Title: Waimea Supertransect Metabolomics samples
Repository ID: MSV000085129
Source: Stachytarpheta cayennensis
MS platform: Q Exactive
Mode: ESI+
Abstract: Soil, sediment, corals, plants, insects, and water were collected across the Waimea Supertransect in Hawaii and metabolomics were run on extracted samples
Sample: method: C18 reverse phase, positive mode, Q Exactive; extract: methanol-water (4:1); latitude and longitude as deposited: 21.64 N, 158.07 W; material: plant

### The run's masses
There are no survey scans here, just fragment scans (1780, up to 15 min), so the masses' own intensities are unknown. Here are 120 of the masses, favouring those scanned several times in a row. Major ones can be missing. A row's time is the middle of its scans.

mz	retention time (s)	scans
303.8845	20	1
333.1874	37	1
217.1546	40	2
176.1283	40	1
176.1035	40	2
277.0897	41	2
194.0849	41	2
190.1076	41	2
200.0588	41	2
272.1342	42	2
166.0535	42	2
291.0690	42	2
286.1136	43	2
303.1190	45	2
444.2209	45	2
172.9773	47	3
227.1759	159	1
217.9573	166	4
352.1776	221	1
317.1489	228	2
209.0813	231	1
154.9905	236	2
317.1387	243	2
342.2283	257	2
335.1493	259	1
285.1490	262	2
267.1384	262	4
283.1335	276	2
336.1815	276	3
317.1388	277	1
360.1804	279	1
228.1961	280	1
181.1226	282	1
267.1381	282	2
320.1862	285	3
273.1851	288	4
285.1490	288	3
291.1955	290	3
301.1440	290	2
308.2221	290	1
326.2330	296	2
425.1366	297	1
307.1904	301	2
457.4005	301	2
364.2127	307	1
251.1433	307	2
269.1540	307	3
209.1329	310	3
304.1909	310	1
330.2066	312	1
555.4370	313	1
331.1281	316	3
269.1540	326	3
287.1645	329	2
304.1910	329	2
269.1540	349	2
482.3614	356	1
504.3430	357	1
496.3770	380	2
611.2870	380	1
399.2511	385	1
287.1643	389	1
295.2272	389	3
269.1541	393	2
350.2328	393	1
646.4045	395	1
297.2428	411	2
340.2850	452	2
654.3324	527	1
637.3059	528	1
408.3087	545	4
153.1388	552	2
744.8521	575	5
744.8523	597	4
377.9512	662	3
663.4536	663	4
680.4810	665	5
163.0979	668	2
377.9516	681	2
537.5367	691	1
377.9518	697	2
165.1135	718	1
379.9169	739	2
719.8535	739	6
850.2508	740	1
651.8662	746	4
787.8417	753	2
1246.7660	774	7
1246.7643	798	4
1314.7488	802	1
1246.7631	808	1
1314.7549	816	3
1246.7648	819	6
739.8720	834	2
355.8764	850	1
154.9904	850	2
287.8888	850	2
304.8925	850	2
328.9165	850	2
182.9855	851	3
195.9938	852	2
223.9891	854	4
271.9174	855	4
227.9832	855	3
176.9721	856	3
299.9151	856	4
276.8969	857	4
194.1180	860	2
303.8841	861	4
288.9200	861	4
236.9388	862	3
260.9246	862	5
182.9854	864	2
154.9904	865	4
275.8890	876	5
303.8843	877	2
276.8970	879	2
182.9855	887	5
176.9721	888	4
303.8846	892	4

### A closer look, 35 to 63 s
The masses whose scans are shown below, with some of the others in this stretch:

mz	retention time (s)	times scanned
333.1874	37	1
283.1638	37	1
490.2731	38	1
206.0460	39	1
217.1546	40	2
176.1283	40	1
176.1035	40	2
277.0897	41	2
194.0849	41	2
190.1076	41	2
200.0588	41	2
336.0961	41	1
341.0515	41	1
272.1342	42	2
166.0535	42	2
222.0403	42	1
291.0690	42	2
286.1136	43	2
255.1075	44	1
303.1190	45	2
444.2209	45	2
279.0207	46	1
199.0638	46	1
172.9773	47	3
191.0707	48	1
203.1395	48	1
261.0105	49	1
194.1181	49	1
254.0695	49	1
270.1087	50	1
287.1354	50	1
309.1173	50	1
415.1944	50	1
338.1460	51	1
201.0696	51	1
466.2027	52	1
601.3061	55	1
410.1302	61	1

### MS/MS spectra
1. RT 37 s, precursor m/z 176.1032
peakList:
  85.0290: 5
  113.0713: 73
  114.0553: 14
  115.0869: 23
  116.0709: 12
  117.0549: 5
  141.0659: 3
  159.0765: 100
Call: C6H13N3O3, seen as [M+H]+. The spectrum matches Citrulline, N=C(O)NCCCC(N)C(=O)O (MSI level 2). Compound class: Carboxylic acids and derivatives.
Annotated peaks: 159.0765 C6H11N2O3+; 141.0659 C6H9N2O2+; 116.0709 C5H10NO2+ (piece *CCCC(N)C(=O)O); 115.0869 C5H11N2O+; 114.0553 C5H8NO2+; 113.0713 C5H9N2O+

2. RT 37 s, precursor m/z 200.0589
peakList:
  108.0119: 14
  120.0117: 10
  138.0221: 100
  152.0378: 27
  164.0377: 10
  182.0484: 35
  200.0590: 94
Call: C5H14NO5S+; most likely C5H13NO5S as [M+H]+. No structure assigned. Estimated probability 1.00. Class: Organic sulfonic acids and derivatives.
Annotated peaks: 200.0590 C5H14NO5S+ (precursor); 182.0484 C5H12NO4S+; 164.0377 C5H10NO3S+; 152.0378 C4H10NO3S+; 138.0221 C3H8NO3S+; 120.0117 C3H6NO2S+; 108.0119 C2H6NO2S+
Candidates for C5H13NO5S [M+H]+, with the chance of each: 2-[[(2R)-1,1-dihydroxypropan-2-yl]amino]ethanesulfonic acid, CC(NCCS(=O)(=O)O)C(O)O 0.12; 2-(2,3-dihydroxypropylamino)ethanesulfonic acid, O=S(=O)(O)CCNCC(O)CO 0.03; none of these 0.85

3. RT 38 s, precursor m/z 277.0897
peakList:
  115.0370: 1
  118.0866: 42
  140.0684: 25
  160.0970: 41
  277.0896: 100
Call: Composition C9H18NaO8+; not identified further. This ion alone may not settle the call. Some main peaks are unassigned, so the spectrum may be mixed.

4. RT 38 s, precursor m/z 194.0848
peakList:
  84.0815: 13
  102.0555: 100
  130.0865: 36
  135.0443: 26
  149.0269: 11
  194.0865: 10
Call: C7H16NO3S+; most likely C7H15NO3S as [M+H]+. No structure assigned. Estimated probability 0.97.
Annotated peaks: 194.0865 C7H16NO3S+ (precursor); 149.0269 C5H9O3S+; 130.0865 C6H12NO2+; 102.0555 C4H8NO2+; 84.0815 C5H10N+
Candidates for C7H15NO3S [M+H]+, with the chance of each: CCNC(CCS(C)=O)C(=O)O (in silico) 0.19; none of these 0.81

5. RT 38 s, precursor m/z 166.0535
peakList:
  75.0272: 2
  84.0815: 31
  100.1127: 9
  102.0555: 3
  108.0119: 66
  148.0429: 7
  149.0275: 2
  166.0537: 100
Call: Composition C5H12NO3S+; not identified further. Estimated probability 0.98.
Annotated peaks: 166.0537 C5H12NO3S+ (precursor); 148.0429 C5H10NO2S+; 108.0119 C2H6NO2S+; 102.0555 C4H8NO2+; 84.0815 C5H10N+

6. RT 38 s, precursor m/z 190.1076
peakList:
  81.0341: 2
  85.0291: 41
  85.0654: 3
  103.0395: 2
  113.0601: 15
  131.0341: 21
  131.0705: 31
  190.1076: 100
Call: Composition C8H16NO4+; not identified further. Estimated probability 0.99.
Annotated peaks: 190.1076 C8H16NO4+ (precursor); 131.0705 C6H11O3+; 131.0341 C5H7O4+; 113.0601 C6H9O2+; 103.0395 C4H7O3+; 85.0654 C5H9O+; 85.0291 C4H5O2+; 81.0341 C5H5O+

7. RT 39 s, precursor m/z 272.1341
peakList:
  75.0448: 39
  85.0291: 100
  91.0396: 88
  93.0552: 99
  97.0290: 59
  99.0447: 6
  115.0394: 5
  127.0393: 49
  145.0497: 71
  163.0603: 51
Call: Tentatively 2-(alpha-galactosyl)glycerol, OCC(CO)OC1OC(CO)C(O)C(O)C1O or a related isomer (C9H18O8, [M+NH4]+). Estimated probability 0.60. Class: Glycerolipids.
Annotated peaks: 163.0603 C6H11O5+; 145.0497 C6H9O4+; 127.0393 C6H7O3+; 115.0394 C5H7O3+; 99.0447 C5H7O2+; 97.0290 C5H5O2+; 93.0552 C3H9O3+; 91.0396 C3H7O3+; 85.0291 C4H5O2+; 75.0448 C3H7O2+

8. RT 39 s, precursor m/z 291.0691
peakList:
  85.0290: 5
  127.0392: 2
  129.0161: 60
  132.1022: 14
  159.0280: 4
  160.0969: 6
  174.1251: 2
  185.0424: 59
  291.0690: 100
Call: C9H16NaO9+; most likely C9H16O9 as [M+Na]+. No structure assigned. Estimated probability 0.98.
Annotated peaks: 291.0690 C9H16NaO9+ (precursor); 185.0424 C6H10NaO5+; 159.0280 C4H8NaO5+; 129.0161 C3H6NaO4+; 85.0290 C4H5O2+
Candidates for C9H16O9 [M+Na]+, with the chance of each: 2-(beta-mannosyl)-glyceric acid, O=C(O)C(CO)OC1OC(CO)C(O)C(O)C1O 0.16; beta-mannosylglycerate, O=C(OC1OC(CO)C(O)C(O)C1O)C(O)CO 0.04; none of these 0.80

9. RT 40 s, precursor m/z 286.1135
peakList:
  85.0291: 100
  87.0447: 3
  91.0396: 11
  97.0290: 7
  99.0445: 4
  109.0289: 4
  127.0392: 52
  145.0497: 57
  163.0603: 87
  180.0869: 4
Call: Comes out with scan 8, and the two masses fit one molecule, C9H16O9, as [M+Na]+ there and [M+NH4]+ here. So this ion is probably C9H20NO9+.
Annotated peaks: 180.0869 C6H14NO5+; 163.0603 C6H11O5+; 145.0497 C6H9O4+; 127.0392 C6H7O3+; 97.0290 C5H5O2+; 91.0396 C3H7O3+; 85.0291 C4H5O2+

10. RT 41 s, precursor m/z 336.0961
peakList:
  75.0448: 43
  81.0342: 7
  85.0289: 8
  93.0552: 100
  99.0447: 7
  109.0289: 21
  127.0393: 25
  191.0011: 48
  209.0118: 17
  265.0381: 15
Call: Tentatively O=S(=O)(O)CC1OC(OCC(O)CO)C(O)C(O)C1O or a related isomer (C9H18O10S, [M+NH4]+). Estimated probability 0.68. Class: Glycerolipids.
Annotated peaks: 265.0381 C9H13O7S+; 209.0118 C6H9O6S+; 191.0011 C6H7O5S+; 127.0393 C6H7O3+; 109.0289 C6H5O2+; 99.0447 C5H7O2+; 93.0552 C3H9O3+; 85.0289 C4H5O2+; 81.0342 C5H5O+; 75.0448 C3H7O2+

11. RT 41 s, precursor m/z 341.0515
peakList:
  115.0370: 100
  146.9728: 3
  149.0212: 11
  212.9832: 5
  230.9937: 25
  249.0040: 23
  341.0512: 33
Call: Elutes with scan 10, and the two masses fit one molecule, C9H18O10S, as [M+NH4]+ there and [M+Na]+ here. [M+Na]+ of C9H18O10S; probably O=S(=O)(O)CC1OC(OCC(O)CO)C(O)C(O)C1O or a near isomer. Estimated probability 0.71. Class: Glycerolipids.
Annotated peaks: 341.0512 C9H18NaO10S+ (precursor); 115.0370 C3H8NaO3+

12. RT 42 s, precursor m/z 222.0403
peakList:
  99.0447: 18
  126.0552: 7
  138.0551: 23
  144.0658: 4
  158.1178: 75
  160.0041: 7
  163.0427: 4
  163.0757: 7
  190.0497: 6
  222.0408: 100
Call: Appears at about the same time as scan 2, and the two masses fit one molecule, C5H13NO5S, as [M+H]+ there and [M+Na]+ here. The ion is then C5H13NNaO5S+.

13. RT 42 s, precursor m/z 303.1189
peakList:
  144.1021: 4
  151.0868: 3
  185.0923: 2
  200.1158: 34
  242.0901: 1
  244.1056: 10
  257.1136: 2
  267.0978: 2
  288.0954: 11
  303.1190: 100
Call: Composition C12H19N2O7+; not identified further. Estimated probability 1.00. Class: Carboxylic acids and derivatives.
Annotated peaks: 303.1190 C12H19N2O7+ (precursor); 288.0954 C11H16N2O7+•; 267.0978 C12H15N2O5+; 257.1136 C11H17N2O5+; 244.1056 C10H16N2O5+•; 185.0923 C8H13N2O3+; 151.0868 C8H11N2O+; 144.1021 C7H14NO2+

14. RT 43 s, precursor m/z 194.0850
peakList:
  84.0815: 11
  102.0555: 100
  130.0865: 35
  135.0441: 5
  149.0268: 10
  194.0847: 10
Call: C7H16NO3S+; most likely C7H15NO3S as [M+H]+. No structure assigned. Estimated probability 0.98.
Annotated peaks: 194.0847 C7H16NO3S+ (precursor); 149.0268 C5H9O3S+; 130.0865 C6H12NO2+; 102.0555 C4H8NO2+; 84.0815 C5H10N+
Candidates for C7H15NO3S [M+H]+, with the chance of each: CCNC(CCS(C)=O)C(=O)O (in silico) 0.19; none of these 0.81

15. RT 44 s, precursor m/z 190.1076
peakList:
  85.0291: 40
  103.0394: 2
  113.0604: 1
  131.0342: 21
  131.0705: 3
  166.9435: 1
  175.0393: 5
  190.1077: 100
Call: Composition C8H16NO4+; not identified further. Estimated probability 1.00.
Annotated peaks: 190.1077 C8H16NO4+ (precursor); 131.0705 C6H11O3+; 131.0342 C5H7O4+; 103.0394 C4H7O3+; 85.0291 C4H5O2+

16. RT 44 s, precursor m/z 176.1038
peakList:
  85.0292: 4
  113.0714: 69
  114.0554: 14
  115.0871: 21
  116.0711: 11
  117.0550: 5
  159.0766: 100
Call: C6H13N3O3, seen as [M+H]+. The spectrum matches Citrulline, NC(CCCNC(=N)O)C(=O)O (MSI level 2). Belongs to Organic acids and derivatives > Carboxylic acids and derivatives.
Annotated peaks: 159.0766 C6H11N2O3+; 116.0711 C5H10NO2+ (piece *CCCC(N)C(=O)O); 115.0871 C5H11N2O+; 114.0554 C5H8NO2+; 113.0714 C5H9N2O+

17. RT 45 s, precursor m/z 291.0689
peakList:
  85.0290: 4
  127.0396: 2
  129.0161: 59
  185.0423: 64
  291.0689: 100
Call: C9H16NaO9+; most likely C9H16O9 as [M+Na]+. No structure assigned. Estimated probability 1.00.
Annotated peaks: 291.0689 C9H16NaO9+ (precursor); 185.0423 C6H10NaO5+; 129.0161 C3H6NaO4+; 85.0290 C4H5O2+
Candidates for C9H16O9 [M+Na]+, with the chance of each: 2-(beta-mannosyl)-glyceric acid, O=C(O)C(CO)OC1OC(CO)C(O)C(O)C1O 0.16; beta-mannosylglycerate, O=C(OC1OC(CO)C(O)C(O)C1O)C(O)CO 0.04; none of these 0.80

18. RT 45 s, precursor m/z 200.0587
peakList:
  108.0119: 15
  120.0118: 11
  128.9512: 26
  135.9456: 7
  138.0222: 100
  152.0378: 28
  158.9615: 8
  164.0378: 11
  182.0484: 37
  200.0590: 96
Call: C5H14NO5S+; most likely C5H13NO5S as [M+H]+. No structure assigned. Estimated probability 0.98. Class: Organic sulfonic acids and derivatives.
Annotated peaks: 200.0590 C5H14NO5S+ (precursor); 182.0484 C5H12NO4S+; 164.0378 C5H10NO3S+; 152.0378 C4H10NO3S+; 138.0222 C3H8NO3S+; 120.0118 C3H6NO2S+; 108.0119 C2H6NO2S+
Candidates for C5H13NO5S [M+H]+, with the chance of each: 2-[[(2R)-1,1-dihydroxypropan-2-yl]amino]ethanesulfonic acid, CC(NCCS(=O)(=O)O)C(O)O 0.12; 2-(2,3-dihydroxypropylamino)ethanesulfonic acid, O=S(=O)(O)CCNCC(O)CO 0.03; none of these 0.85

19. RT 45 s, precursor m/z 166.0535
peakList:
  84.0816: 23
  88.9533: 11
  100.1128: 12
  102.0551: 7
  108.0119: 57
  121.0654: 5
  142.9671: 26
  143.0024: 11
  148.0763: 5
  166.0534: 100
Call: C5H12NO3S+; most likely C5H11NO3S as [M+H]+. No structure assigned. Estimated probability 0.95.
Annotated peaks: 166.0534 C5H12NO3S+ (precursor); 108.0119 C2H6NO2S+; 102.0551 C4H8NO2+; 84.0816 C5H10N+

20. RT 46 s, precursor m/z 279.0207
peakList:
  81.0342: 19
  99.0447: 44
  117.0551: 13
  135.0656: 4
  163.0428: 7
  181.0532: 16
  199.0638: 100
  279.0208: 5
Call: Best ion formula, uncertain: C6H15O8S2+. Estimated probability 0.73.
Annotated peaks: 279.0208 C6H15O8S2+ (precursor); 199.0638 C6H15O5S+; 181.0532 C6H13O4S+; 117.0551 C5H9O3+; 99.0447 C5H7O2+; 81.0342 C5H5O+

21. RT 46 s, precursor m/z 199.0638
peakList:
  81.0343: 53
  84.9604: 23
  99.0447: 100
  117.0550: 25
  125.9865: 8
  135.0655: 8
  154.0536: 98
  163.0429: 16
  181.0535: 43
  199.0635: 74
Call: Precursor loses H2O to 181.0535, 2 H2O to 163.0429.

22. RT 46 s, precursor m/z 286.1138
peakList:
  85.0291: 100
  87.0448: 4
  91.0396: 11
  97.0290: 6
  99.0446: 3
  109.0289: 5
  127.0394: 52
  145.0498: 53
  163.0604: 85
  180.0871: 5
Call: Appears at about the same time as scan 8, and together they fit one molecule, C9H16O9, as [M+Na]+ there and [M+NH4]+ here. That would make the ion C9H20NO9+.
Annotated peaks: 180.0871 C6H14NO5+; 163.0604 C6H11O5+; 145.0498 C6H9O4+; 127.0394 C6H7O3+; 109.0289 C6H5O2+; 97.0290 C5H5O2+; 91.0396 C3H7O3+; 87.0448 C4H7O2+; 85.0291 C4H5O2+

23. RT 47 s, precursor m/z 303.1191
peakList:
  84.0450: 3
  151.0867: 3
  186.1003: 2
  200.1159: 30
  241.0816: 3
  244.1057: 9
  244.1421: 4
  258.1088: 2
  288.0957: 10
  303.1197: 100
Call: C12H19N2O7+; most likely C12H18N2O7 as [M+H]+. No structure assigned. Estimated probability 0.95. Class: Carboxylic acids and derivatives.
Annotated peaks: 303.1197 C12H19N2O7+ (precursor); 288.0957 C11H16N2O7+•; 244.1057 C10H16N2O5+•; 151.0867 C8H11N2O+; 84.0450 C4H6NO+
Candidates for C12H18N2O7 [M+H]+, with the chance of each: Mycosporine-2-glycine, COC1=C(NCC(=O)O)CC(O)(CO)CC1=NCC(=O)O 0.35; CNC1=C(OC)C(=NC(C(=O)O)C(=O)O)CC(O)(CO)C1 (in silico) 0.05; CCN=C1CC(O)(C(=O)O)C(O)C(NCC(=O)O)=C1OC (in silico) 0.03; none of these 0.57

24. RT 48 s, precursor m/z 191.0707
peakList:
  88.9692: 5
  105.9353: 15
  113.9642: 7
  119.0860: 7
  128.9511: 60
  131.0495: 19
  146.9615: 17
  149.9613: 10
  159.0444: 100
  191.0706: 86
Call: Composition C11H11O3+; not identified further. Estimated probability 0.97.
Annotated peaks: 191.0706 C11H11O3+ (precursor); 159.0444 C10H7O2+; 131.0495 C9H7O+; 119.0860 C9H11+

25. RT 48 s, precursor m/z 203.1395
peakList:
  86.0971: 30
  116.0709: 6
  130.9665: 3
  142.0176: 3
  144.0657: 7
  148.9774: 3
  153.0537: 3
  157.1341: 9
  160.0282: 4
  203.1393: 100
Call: C9H19N2O3+; most likely C9H18N2O3 as [M+H]+. No structure assigned. Estimated probability 0.76. Class: Carboxylic acids and derivatives.
Annotated peaks: 203.1393 C9H19N2O3+ (precursor); 157.1341 C8H17N2O+; 144.0657 C6H10NO3+; 116.0709 C5H10NO2+; 86.0971 C5H12N+
Candidates for C9H18N2O3 [M+H]+, with the chance of each: Leu-ala, CC(C)CC(N)C(=O)NC(C)C(=O)O 0.08; Ala-Ile, CCC(C)C(NC(=O)C(C)N)C(=O)O 0.07; 2-(3-aminopropanoylamino)-3-methylpentanoic acid, CCC(C)C(NC(=O)CCN)C(=O)O 0.05; none of these 0.80

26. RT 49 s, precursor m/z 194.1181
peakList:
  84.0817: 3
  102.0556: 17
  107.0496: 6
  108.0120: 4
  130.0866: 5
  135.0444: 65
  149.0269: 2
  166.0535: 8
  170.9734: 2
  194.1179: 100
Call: Composition C11H16NO2+; not identified further. Estimated probability 1.00.
Annotated peaks: 194.1179 C11H16NO2+ (precursor); 135.0444 C8H7O2+; 130.0866 C6H12NO2+; 107.0496 C7H7O+; 102.0556 C4H8NO2+; 84.0817 C5H10N+

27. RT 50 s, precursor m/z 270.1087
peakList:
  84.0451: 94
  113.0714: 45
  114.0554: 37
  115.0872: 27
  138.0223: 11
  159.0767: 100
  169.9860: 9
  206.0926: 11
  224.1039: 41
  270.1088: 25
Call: Composition C11H16N3O5+; not identified further. Estimated probability 0.99. Class: Carboxylic acids and derivatives.
Annotated peaks: 270.1088 C11H16N3O5+ (precursor); 224.1039 C10H14N3O3+; 206.0926 C10H12N3O2+; 159.0767 C6H11N2O3+; 115.0872 C5H11N2O+; 114.0554 C5H8NO2+; 113.0714 C5H9N2O+; 84.0451 C4H6NO+

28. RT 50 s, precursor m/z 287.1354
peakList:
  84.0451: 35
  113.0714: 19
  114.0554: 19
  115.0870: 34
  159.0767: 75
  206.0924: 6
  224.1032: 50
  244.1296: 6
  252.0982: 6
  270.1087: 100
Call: C11H19N4O5+; most likely C11H18N4O5 as [M+H]+. No structure assigned. Estimated probability 0.93. Class: Carboxylic acids and derivatives.
Annotated peaks: 270.1087 C11H16N3O5+; 252.0982 C11H14N3O4+; 244.1296 C10H18N3O4+; 224.1032 C10H14N3O3+; 206.0924 C10H12N3O2+; 159.0767 C6H11N2O3+; 115.0870 C5H11N2O+; 114.0554 C5H8NO2+; 113.0714 C5H9N2O+; 84.0451 C4H6NO+
Candidates for C11H18N4O5 [M+H]+, with the chance of each: NC(=O)NCCCC(NC(=O)C1CCC(=O)N1)C(=O)O (in silico) 0.17; none of these 0.83

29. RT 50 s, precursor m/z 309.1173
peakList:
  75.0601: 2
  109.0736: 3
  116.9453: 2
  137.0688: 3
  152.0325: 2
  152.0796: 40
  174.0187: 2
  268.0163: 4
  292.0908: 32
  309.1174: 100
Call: Appears at about the same time as scan 28, and together they fit one molecule, C11H18N4O5, as [M+H]+ there and [M+Na]+ here. That would make the ion C11H18N4NaO5+.
Annotated peaks: 309.1174 C11H18N4NaO5+ (precursor); 292.0908 C11H15N3NaO5+; 152.0796 C5H11N3NaO+; 152.0325 C5H7NNaO3+; 137.0688 C5H10N2NaO+; 109.0736 C4H10N2Na+

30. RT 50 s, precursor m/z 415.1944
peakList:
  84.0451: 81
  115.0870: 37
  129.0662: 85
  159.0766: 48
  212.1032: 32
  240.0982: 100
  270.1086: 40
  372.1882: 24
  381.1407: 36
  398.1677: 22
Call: C16H27N6O7+; most likely C16H26N6O7 as [M+H]+. No structure assigned. Estimated probability 0.76.
Annotated peaks: 398.1677 C16H24N5O7+; 372.1882 C15H26N5O6+; 240.0982 C10H14N3O4+; 212.1032 C9H14N3O3+; 159.0766 C6H11N2O3+; 129.0662 C5H9N2O2+; 115.0870 C5H11N2O+; 84.0451 C4H6NO+
Candidates for C16H26N6O7 [M+H]+, with the chance of each: NC(=O)CCC(NC(=O)C1CCC(=O)N1)C(=O)NC(CCCNC(N)=O)C(=O)O (in silico) 0.09; C=C(NC(=O)C(CCC(N)=O)NC(=O)C(N)CCC(N)=O)C(=O)NC(C)C(=O)O (in silico) 0.03; CC=C(NC(=O)C(CCC(N)=O)NC(=O)C(N)CCC(N)=O)C(=O)NCC(=O)O (in silico) 0.03; none of these 0.85

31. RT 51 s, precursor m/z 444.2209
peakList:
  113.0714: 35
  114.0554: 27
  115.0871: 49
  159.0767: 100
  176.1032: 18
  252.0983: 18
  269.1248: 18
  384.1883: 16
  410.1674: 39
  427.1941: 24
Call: Formula candidates: C16H34N3O11+ 0.09.

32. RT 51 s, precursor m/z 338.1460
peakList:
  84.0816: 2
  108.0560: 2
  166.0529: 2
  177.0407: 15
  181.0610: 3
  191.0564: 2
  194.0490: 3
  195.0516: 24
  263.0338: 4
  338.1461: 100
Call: Best ion formula, uncertain: C14H20N5O5+. Estimated probability 0.78.
Annotated peaks: 338.1461 C14H20N5O5+ (precursor); 195.0516 C7H7N4O3+; 191.0564 C8H7N4O2+; 181.0610 C8H9N2O3+; 177.0407 C7H5N4O2+; 108.0560 C5H6N3+; 84.0816 C5H10N+
Candidates for C14H19N5O5 [M+H]+, with the chance of each: C[N+](C)(C)CC(CC(=O)[O-])OC(=O)c1c[nH]c2[nH]c(=N)nc(O)c12 (in silico) 0.11; Cc1cc(=O)n2[nH]c(C(=O)OC(CC(=O)[O-])C[N+](C)(C)C)nc2n1 (in silico) 0.06; none of these 0.83

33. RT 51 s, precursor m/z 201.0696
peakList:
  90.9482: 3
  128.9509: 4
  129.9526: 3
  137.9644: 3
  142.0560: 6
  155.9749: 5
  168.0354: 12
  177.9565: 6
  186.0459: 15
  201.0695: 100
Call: Composition C8H13N2O2S+; not identified further. A better scan would help confirm this.

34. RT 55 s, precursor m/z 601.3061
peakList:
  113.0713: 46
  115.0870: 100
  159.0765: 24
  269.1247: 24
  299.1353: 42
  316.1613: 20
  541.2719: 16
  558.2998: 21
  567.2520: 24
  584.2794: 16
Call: Unknown.

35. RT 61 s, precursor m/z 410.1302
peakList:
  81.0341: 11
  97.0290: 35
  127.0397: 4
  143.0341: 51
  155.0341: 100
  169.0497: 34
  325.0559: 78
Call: Level 4: C15H24NO12+.
Annotated peaks: 325.0559 C14H13O9+; 169.0497 C8H9O4+; 155.0341 C7H7O4+; 143.0341 C6H7O4+; 127.0397 C6H7O3+; 97.0290 C5H5O2+; 81.0341 C5H5O+

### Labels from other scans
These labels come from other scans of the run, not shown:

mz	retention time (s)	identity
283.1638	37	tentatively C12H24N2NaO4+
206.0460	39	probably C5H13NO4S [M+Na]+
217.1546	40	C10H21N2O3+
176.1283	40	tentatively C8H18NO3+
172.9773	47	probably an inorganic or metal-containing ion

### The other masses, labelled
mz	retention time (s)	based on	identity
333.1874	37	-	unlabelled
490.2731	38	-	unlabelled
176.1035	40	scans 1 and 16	putatively Citrulline, C6H13N3O3 [M+H]+
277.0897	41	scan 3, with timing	probably [M+Na]+ of the molecule that gives 272.1342 (tentatively 2-(alpha-galactosyl)glycerol or an isomer)
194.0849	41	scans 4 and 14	probably C7H15NO3S [M+H]+
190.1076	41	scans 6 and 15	C8H16NO4+
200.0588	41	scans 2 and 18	probably C5H13NO5S [M+H]+
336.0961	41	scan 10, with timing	probably [M+NH4]+ of the molecule that gives 341.0515 (likely O=S(=O)(O)CC1OC(OCC(O)CO)C(O)C(O)C1O or an isomer)
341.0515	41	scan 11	likely O=S(=O)(O)CC1OC(OCC(O)CO)C(O)C(O)C1O or an isomer, C9H18O10S [M+Na]+
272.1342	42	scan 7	tentatively 2-(alpha-galactosyl)glycerol or an isomer, C9H18O8 [M+NH4]+
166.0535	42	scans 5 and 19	probably C5H11NO3S [M+H]+
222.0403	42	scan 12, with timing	probably [M+Na]+ of the molecule that gives 200.0588 (C5H13NO5S)
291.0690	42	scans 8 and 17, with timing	probably [M+Na]+ of the molecule that gives 286.1136 (C9H16O9)
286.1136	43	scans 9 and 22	probably C9H16O9 [M+NH4]+
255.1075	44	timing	probably [M+H]+ of the molecule that gives 272.1342 (tentatively 2-(alpha-galactosyl)glycerol or an isomer)
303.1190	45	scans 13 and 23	probably C12H18N2O7 [M+H]+
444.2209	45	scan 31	unlabelled
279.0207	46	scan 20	tentatively C6H15O8S2+
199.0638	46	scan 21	unlabelled
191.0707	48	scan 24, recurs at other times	C11H11O3+ (perhaps background, or a peak's tail)
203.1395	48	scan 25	probably C9H18N2O3 [M+H]+
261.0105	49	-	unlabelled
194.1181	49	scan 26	C11H16NO2+
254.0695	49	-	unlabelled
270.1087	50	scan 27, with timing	probably [M+H-NH3]+ of the molecule that gives 287.1354 (C11H18N4O5)
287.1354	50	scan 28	probably C11H18N4O5 [M+H]+
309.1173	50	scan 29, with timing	probably [M+Na]+ of the molecule that gives 287.1354 (C11H18N4O5)
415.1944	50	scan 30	probably C16H26N6O7 [M+H]+
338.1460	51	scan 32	tentatively C14H20N5O5+
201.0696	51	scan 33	probably C8H13N2O2S+
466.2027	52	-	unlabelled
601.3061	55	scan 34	unlabelled
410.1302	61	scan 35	C15H24NO12+

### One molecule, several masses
- At 41 s, 2 masses probably come from one molecule, C5H13NO5S: 200.0588 [M+H]+ and 222.0403 [M+Na]+.
- At 41 s, 2 masses probably come from one molecule, likely O=S(=O)(O)CC1OC(OCC(O)CO)C(O)C(O)C1O or an isomer (C9H18O10S): 341.0515 [M+Na]+ and 336.0961 [M+NH4]+.
- At 42 s, 3 masses probably come from one molecule, tentatively 2-(alpha-galactosyl)glycerol or an isomer (C9H18O8): 272.1342 [M+NH4]+, 255.1075 [M+H]+ and 277.0897 [M+Na]+.
- At 43 s, 2 masses probably come from one molecule, C9H16O9: 286.1136 [M+NH4]+ and 291.0690 [M+Na]+.
- At 50 s, 3 masses probably come from one molecule, C11H18N4O5: 287.1354 [M+H]+, 309.1173 [M+Na]+ and 270.1087 [M+H-NH3]+.